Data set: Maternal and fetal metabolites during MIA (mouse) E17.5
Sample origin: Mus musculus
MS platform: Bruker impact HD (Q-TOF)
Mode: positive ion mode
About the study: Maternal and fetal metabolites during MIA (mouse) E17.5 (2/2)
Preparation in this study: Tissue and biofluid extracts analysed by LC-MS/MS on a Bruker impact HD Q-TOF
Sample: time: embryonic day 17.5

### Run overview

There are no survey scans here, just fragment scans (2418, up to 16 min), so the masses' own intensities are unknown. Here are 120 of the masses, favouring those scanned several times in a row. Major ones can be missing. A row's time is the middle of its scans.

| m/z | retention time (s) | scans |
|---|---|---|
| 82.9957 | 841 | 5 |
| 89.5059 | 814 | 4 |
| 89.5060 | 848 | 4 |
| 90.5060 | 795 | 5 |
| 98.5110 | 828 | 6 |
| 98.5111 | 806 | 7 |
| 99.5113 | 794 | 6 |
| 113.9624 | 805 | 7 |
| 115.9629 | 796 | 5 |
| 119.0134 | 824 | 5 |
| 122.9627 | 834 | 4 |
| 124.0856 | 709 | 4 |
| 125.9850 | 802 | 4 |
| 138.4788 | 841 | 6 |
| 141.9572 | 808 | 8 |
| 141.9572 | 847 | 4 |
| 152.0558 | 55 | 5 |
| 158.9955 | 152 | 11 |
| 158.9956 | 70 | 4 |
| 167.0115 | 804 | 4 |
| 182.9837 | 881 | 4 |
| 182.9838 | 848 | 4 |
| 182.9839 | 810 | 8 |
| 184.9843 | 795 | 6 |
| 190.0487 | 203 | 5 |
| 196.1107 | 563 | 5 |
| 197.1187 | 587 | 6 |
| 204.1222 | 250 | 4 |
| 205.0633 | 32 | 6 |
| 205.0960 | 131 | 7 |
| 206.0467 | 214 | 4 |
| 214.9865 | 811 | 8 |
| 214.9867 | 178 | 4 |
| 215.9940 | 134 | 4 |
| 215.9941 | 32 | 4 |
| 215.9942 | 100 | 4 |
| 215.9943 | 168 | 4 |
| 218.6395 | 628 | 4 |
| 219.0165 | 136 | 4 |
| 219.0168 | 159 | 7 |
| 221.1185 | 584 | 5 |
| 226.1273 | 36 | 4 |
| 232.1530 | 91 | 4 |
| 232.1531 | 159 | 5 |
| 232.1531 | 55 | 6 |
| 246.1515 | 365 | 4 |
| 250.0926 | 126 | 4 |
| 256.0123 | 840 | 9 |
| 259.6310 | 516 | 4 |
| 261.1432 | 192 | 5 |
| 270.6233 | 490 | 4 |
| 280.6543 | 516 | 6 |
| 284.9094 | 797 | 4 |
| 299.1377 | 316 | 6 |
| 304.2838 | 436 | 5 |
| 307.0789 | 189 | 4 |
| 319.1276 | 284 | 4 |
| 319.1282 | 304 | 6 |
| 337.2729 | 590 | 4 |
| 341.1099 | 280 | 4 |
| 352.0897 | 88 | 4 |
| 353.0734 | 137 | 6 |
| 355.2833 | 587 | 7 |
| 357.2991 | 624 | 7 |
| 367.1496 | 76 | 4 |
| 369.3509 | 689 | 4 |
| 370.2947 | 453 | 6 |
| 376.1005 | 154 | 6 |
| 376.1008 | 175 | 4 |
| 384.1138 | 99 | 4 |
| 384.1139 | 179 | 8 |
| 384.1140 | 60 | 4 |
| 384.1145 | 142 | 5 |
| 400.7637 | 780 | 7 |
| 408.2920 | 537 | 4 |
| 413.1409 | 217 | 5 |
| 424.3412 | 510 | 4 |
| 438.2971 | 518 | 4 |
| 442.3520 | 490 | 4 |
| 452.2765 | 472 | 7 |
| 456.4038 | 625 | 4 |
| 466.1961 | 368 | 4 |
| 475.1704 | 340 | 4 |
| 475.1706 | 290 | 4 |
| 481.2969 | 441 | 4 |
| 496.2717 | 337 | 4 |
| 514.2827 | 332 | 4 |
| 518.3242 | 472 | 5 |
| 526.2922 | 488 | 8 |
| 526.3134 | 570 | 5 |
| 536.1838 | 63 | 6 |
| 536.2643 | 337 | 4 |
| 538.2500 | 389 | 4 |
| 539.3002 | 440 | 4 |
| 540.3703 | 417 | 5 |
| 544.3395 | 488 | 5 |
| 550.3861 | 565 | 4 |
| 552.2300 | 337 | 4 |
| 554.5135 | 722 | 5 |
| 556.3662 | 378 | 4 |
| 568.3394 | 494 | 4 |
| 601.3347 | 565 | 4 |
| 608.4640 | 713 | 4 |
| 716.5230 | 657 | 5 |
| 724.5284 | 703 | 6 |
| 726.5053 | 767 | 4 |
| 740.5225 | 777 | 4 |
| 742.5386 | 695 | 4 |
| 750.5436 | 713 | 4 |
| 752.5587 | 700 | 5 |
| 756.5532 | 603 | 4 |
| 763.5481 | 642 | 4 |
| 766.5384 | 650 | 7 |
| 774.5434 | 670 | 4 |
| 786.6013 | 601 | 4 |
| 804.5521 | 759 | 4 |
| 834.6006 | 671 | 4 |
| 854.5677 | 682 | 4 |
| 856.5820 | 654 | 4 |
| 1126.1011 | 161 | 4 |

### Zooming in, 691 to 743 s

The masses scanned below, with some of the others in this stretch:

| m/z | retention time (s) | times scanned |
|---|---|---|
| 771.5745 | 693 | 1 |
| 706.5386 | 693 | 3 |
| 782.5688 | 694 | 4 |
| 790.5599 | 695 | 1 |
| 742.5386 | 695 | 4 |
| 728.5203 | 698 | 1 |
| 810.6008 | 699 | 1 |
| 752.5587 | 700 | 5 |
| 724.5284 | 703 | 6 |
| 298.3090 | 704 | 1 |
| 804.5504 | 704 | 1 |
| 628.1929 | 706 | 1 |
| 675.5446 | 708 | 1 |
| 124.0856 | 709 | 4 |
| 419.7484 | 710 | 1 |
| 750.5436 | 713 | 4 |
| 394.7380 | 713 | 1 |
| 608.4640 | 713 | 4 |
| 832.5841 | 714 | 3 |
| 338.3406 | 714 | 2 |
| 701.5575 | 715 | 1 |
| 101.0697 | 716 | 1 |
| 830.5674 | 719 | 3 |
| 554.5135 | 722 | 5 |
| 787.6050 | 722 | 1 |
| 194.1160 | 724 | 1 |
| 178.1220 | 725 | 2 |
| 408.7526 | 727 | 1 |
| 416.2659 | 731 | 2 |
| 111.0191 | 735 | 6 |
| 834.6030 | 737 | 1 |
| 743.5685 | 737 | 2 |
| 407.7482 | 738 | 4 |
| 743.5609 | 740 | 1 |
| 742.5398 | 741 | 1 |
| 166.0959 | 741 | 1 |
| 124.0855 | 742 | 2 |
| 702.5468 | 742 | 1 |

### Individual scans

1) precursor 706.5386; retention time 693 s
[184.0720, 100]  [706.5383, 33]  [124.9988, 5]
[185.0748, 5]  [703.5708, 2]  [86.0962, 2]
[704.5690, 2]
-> Level 3: PC 30:0 | C38H76NO8P | [M+H]+.
Peak assignments: 706.5383 precursor; 184.0720 C5H15NO4P+; 124.9988 C2H6O4P+

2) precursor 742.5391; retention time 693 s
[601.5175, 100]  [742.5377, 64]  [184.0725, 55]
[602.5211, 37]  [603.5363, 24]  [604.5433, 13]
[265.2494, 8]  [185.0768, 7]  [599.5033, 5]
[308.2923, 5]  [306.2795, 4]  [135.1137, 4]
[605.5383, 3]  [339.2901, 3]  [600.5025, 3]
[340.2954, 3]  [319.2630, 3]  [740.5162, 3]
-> The ion is C41H77NO8P+. Class: Glycerophospholipids.
Peak assignments: 742.5377 precursor; 601.5175 C39H69O4+; 599.5033 C39H67O4+; 308.2923 C20H38NO+; 265.2494 C18H33O+; 184.0725 C5H15NO4P+

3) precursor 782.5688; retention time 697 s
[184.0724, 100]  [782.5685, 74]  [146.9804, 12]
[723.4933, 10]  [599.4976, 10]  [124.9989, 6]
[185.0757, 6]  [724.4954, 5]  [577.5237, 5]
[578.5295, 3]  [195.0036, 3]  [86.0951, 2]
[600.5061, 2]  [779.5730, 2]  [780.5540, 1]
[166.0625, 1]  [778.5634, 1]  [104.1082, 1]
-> C42H82NO8P, [M+Na]+: PC 34:1 or an isomer (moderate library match). Only the total of carbons and double bonds is known.
Peak assignments: 782.5685 precursor; 723.4933 C39H73NaO8P+ (C3H9N lost); 146.9804 C2H5NaO4P+

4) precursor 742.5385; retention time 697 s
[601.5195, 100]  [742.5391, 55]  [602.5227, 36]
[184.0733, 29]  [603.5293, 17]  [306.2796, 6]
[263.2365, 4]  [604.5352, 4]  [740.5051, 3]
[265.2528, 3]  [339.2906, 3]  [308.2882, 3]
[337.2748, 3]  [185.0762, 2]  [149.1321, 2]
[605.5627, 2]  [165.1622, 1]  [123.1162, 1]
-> Precursor ion composition C41H77NO8P+; no structure assigned.
Peak assignments: 742.5391 precursor; 603.5293 C39H71O4+; 263.2365 C18H31O+; 184.0733 C5H15NO4P+

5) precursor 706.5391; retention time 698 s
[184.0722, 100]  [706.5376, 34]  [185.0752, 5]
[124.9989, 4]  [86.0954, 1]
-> Likely formula C38H76NO8P ([M+H]+, ion C38H77NO8P+). Class: Glycerophospholipids.
Peak assignments: 706.5376 precursor; 184.0722 C5H15NO4P+; 124.9989 C2H6O4P+

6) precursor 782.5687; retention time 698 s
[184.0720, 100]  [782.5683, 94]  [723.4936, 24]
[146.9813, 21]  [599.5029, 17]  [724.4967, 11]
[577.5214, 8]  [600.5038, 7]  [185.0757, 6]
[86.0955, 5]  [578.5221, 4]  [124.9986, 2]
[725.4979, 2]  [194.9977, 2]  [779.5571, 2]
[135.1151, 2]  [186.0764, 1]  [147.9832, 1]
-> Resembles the [M+Na]+ spectrum of PC 36:1 (m/z 810.5983); the precursor differs by -C2H4. 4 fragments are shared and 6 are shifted. Formula C42H82NO8P, [M+Na]+. Reads as C2H4 fewer (chain two carbons shorter). The formula is firmer than the structure.
Peak assignments: 782.5683 precursor; 723.4936 C39H73NaO8P+ (C3H9N lost); 599.5029 C39H67O4+; 146.9813 C2H5NaO4P+

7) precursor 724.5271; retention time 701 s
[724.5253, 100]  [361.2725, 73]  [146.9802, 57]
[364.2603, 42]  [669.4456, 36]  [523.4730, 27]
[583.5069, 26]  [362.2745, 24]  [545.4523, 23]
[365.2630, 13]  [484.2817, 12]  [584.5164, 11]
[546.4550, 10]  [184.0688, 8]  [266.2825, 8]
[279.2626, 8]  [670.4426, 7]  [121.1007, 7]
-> The ion is C41H75NO7P+. Class: Glycerophospholipids.
Peak assignments: 724.5253 precursor; 584.5164 C35H71NO3P+; 583.5069 C39H67O3+; 545.4523 C35H61O4+; 523.4730 C36H61NO+•; 484.2817 C25H43NO6P+; 361.2725 C23H37O3+; 266.2825 C18H36N+; 121.1007 C9H13+

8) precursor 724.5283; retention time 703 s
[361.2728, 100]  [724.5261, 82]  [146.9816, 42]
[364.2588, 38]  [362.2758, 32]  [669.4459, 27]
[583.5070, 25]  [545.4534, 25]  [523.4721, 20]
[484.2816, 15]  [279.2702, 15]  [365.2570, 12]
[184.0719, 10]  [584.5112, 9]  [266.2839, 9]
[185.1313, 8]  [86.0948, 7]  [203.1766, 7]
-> The ion is C41H75NO7P+.
Peak assignments: 724.5261 precursor; 583.5070 C39H67O3+; 545.4534 C35H61O4+; 484.2816 C25H43NO6P+; 364.2588 C18H39NO4P+; 361.2728 C23H37O3+; 266.2839 C18H36N+; 185.1313 C14H17+; 184.0719 C5H15NO4P+

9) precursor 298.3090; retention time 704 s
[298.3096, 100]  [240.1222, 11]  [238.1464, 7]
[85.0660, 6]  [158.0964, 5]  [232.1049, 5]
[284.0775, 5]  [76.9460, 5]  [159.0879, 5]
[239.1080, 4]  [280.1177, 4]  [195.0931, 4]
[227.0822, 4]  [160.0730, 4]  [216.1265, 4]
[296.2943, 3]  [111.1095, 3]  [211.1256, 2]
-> Ion formula probably C19H40NO+. This scan alone may not settle the call.

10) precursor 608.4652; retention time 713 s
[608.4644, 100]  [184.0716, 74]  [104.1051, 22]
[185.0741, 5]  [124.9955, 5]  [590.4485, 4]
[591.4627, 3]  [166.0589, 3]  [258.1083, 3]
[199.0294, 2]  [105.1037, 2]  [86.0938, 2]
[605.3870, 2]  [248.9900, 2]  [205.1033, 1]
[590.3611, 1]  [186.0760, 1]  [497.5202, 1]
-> Lipid: LPC 24:0 (C32H66NO7P, [M+H]+).
Peak assignments: 608.4644 precursor; 590.4485 C32H65NO6P+ (H2O lost); 258.1083 C8H21NO6P+; 184.0716 C5H15NO4P+

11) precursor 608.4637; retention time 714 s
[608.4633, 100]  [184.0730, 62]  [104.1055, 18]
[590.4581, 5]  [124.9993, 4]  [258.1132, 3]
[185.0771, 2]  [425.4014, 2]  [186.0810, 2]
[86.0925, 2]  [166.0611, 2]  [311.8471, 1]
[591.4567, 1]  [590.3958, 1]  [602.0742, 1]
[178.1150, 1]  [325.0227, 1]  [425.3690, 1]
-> Level 3: LPC 24:0 | C32H66NO7P | [M+H]+.
Peak assignments: 608.4633 precursor; 184.0730 C5H15NO4P+; 124.9993 C2H6O4P+; 104.1055 C5H14NO+

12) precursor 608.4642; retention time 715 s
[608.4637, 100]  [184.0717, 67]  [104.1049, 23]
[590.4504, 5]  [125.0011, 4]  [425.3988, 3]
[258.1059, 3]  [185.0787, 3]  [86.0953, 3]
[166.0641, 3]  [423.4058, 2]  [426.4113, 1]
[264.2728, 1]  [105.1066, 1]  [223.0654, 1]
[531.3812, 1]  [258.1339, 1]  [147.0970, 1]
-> lysophosphatidylcholine; LPC 24:0; C32H66NO7P; [M+H]+.
Peak assignments: 608.4637 precursor; 590.4504 C32H65NO6P+ (H2O lost); 185.0787 C9H13O4+; 184.0717 C5H15NO4P+

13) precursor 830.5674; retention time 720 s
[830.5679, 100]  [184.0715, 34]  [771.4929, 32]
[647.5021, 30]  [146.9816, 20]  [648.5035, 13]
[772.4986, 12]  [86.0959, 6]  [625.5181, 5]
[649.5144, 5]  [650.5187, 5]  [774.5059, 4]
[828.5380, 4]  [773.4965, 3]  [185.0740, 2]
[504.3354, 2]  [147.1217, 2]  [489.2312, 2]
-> The ion is C46H82NNaO8P+. Class: Glycerophospholipids.
Peak assignments: 830.5679 precursor; 771.4929 C43H73NaO8P+ (C3H9N lost); 650.5187 C37H74NNaO4P+; 647.5021 C43H67O4+; 146.9816 C2H5NaO4P+; 86.0959 C5H12N+

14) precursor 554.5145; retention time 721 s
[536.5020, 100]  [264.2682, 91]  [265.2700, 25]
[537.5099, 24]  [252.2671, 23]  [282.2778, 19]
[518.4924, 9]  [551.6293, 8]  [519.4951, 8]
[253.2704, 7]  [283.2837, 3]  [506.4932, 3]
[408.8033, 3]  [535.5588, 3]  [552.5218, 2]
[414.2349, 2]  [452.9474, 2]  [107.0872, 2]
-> Likely formula C34H67NO4 ([M+H]+, ion C34H68NO4+).
Peak assignments: 536.5020 C34H66NO3+ (H2O lost); 518.4924 C34H64NO2+ (2 H2O lost); 282.2778 C18H36NO+; 264.2682 C18H34N+; 252.2671 C17H34N+

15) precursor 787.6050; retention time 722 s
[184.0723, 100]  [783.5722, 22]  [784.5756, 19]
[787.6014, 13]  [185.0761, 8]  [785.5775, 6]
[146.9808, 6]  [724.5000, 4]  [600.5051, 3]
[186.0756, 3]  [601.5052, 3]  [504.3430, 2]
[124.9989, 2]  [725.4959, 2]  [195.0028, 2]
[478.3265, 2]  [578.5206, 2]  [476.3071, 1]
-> Ion formula probably C44H85NO8P+. What was isolated is the M+1 isotope of that ion.

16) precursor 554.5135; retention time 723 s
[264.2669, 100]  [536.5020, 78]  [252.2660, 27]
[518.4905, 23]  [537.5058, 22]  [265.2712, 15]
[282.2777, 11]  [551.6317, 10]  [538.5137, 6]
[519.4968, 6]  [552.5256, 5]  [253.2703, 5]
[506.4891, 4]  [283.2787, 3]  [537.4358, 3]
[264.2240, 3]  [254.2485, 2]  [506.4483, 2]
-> Likely formula C34H67NO4 ([M+H]+, ion C34H68NO4+).
Peak assignments: 536.5020 C34H66NO3+ (H2O lost); 518.4905 C34H64NO2+ (2 H2O lost); 506.4891 C33H64NO2+ (CH4O2 lost); 282.2777 C18H36NO+; 264.2669 C18H34N+; 252.2660 C17H34N+

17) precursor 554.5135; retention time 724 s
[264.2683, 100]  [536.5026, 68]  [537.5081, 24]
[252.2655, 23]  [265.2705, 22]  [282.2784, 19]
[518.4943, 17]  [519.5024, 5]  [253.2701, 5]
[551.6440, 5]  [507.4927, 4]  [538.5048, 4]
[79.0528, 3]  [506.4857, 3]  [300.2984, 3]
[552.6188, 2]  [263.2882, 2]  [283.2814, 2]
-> Likely formula C34H67NO4 ([M+H]+, ion C34H68NO4+).
Peak assignments: 536.5026 C34H66NO3+ (H2O lost); 282.2784 C18H36NO+; 264.2683 C18H34N+; 252.2655 C17H34N+

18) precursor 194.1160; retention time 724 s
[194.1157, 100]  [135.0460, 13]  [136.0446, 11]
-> Ion formula probably C11H16NO2+. This scan alone may not settle the call.

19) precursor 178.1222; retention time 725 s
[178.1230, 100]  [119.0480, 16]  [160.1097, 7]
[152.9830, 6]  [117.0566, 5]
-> Likely formula C11H15NO ([M+H]+, ion C11H16NO+).
Peak assignments: 178.1230 precursor; 119.0480 C8H7O+ (C3H9N lost); 117.0566 C8H7N+•

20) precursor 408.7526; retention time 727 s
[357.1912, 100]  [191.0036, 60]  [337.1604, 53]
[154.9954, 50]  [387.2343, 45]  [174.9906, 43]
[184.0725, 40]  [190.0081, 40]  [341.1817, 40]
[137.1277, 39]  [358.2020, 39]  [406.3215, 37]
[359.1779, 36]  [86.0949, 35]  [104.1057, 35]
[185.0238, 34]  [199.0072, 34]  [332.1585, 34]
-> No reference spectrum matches. No confident formula. Small ions: 104.1057 C5H14NO+, 86.0949 C5H12N+. Commonly read as 104.1057 (choline), though other structures fit.

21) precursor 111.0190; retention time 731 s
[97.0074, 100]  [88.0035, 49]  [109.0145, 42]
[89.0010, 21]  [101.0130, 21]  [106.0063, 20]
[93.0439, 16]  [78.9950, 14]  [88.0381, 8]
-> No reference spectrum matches. No confident formula.

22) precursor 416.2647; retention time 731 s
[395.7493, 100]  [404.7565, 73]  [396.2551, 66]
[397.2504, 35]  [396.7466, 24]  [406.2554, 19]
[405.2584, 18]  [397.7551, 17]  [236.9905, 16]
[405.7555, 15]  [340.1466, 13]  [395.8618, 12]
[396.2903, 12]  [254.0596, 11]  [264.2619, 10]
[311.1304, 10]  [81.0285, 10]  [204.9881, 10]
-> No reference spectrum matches. No confident formula.

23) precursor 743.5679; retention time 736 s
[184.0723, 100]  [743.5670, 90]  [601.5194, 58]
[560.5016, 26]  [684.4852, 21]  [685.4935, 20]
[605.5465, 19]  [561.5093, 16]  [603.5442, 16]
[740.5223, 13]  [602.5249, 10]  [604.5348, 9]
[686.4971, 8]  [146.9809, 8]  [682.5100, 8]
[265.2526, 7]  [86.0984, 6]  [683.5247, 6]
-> Ion formula probably C41H80N2O7P+.
Peak assignments: 743.5670 precursor; 682.5100 C39H73NO6P+ (C2H7NO lost); 560.5016 C36H66NO3+; 265.2526 C18H33O+; 184.0723 C5H15NO4P+

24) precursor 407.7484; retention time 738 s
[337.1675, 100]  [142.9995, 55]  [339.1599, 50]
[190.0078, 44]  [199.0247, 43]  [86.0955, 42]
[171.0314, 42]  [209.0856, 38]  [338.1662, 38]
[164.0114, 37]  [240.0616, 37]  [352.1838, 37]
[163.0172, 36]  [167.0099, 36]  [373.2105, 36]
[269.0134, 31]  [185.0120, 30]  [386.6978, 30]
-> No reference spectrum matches. No confident formula. Small ions: 86.0955 C5H12N+. Commonly read as 86.0955 (leucine or isoleucine immonium), though other structures fit.

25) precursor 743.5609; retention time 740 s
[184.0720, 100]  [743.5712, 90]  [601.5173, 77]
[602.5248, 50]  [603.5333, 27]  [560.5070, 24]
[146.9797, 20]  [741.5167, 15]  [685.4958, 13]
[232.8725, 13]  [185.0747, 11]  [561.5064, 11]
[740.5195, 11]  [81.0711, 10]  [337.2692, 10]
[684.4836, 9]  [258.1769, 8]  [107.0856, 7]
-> Ion formula probably C39H81N2NaO7P+. This scan alone may not settle the call.
Peak assignments: 743.5712 precursor; 602.5248 C35H73NO4P+; 107.0856 C8H11+

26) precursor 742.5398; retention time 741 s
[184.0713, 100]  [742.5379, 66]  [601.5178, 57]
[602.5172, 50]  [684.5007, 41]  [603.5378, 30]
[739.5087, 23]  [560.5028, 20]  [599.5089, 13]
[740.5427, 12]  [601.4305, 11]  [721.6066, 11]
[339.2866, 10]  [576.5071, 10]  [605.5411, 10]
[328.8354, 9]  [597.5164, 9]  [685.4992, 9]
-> Ion formula probably C41H77NO8P+.
Peak assignments: 742.5379 precursor; 684.5007 C39H73O7P+•; 601.5178 C39H69O4+; 560.5028 C36H66NO3+; 339.2866 C21H39O3+; 184.0713 C5H15NO4P+

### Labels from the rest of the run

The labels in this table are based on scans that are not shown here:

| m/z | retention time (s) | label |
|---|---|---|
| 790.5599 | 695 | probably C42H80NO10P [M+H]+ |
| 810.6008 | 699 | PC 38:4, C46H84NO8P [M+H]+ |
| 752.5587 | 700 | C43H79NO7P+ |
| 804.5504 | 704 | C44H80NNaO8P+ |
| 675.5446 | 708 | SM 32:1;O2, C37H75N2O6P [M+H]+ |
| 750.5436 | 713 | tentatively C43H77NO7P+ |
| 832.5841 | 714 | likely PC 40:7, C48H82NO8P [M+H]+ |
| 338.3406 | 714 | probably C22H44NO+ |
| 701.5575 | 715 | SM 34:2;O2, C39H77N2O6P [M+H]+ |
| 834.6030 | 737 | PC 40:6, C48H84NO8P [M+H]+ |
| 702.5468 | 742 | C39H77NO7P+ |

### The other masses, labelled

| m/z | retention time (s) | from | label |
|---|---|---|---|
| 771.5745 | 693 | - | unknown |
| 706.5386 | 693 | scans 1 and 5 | PC 30:0, C38H76NO8P [M+H]+ |
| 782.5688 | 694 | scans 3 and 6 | tentatively PC 34:1 or an isomer, C42H82NO8P [M+Na]+ |
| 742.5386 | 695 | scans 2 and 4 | C41H77NO8P+ |
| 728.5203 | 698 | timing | probably [M+Na]+ of the molecule that gives 706.5386 (PC 30:0) |
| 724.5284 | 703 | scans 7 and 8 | C41H75NO7P+ |
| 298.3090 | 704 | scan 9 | tentatively C19H40NO+ |
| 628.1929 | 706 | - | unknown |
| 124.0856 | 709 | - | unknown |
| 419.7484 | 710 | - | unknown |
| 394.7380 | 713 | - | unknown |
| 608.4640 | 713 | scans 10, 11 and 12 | LPC 24:0, C32H66NO7P [M+H]+ |
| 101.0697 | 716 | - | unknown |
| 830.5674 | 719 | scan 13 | C46H82NNaO8P+ |
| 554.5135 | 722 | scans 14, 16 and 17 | probably C34H67NO4 [M+H]+ |
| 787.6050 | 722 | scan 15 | perhaps an isotope peak of C44H85NO8P+ |
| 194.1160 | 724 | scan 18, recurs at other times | tentatively C11H16NO2+ (perhaps background, or a peak's tail) |
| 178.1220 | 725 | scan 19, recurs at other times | probably C11H15NO [M+H]+ (perhaps background, or a peak's tail) |
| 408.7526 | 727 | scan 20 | unknown |
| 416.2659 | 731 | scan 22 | unknown |
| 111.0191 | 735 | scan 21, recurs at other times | unknown (perhaps background, or a peak's tail) |
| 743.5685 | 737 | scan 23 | tentatively C41H80N2O7P+ |
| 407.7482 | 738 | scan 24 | unknown |
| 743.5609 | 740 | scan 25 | tentatively C39H81N2NaO7P+ |
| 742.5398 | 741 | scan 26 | tentatively C41H77NO8P+ |
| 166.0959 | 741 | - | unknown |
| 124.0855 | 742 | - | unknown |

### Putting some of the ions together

- At 693 s, 2 masses probably come from one molecule, PC 30:0 (C38H76NO8P): 706.5386 [M+H]+ and 728.5203 [M+Na]+.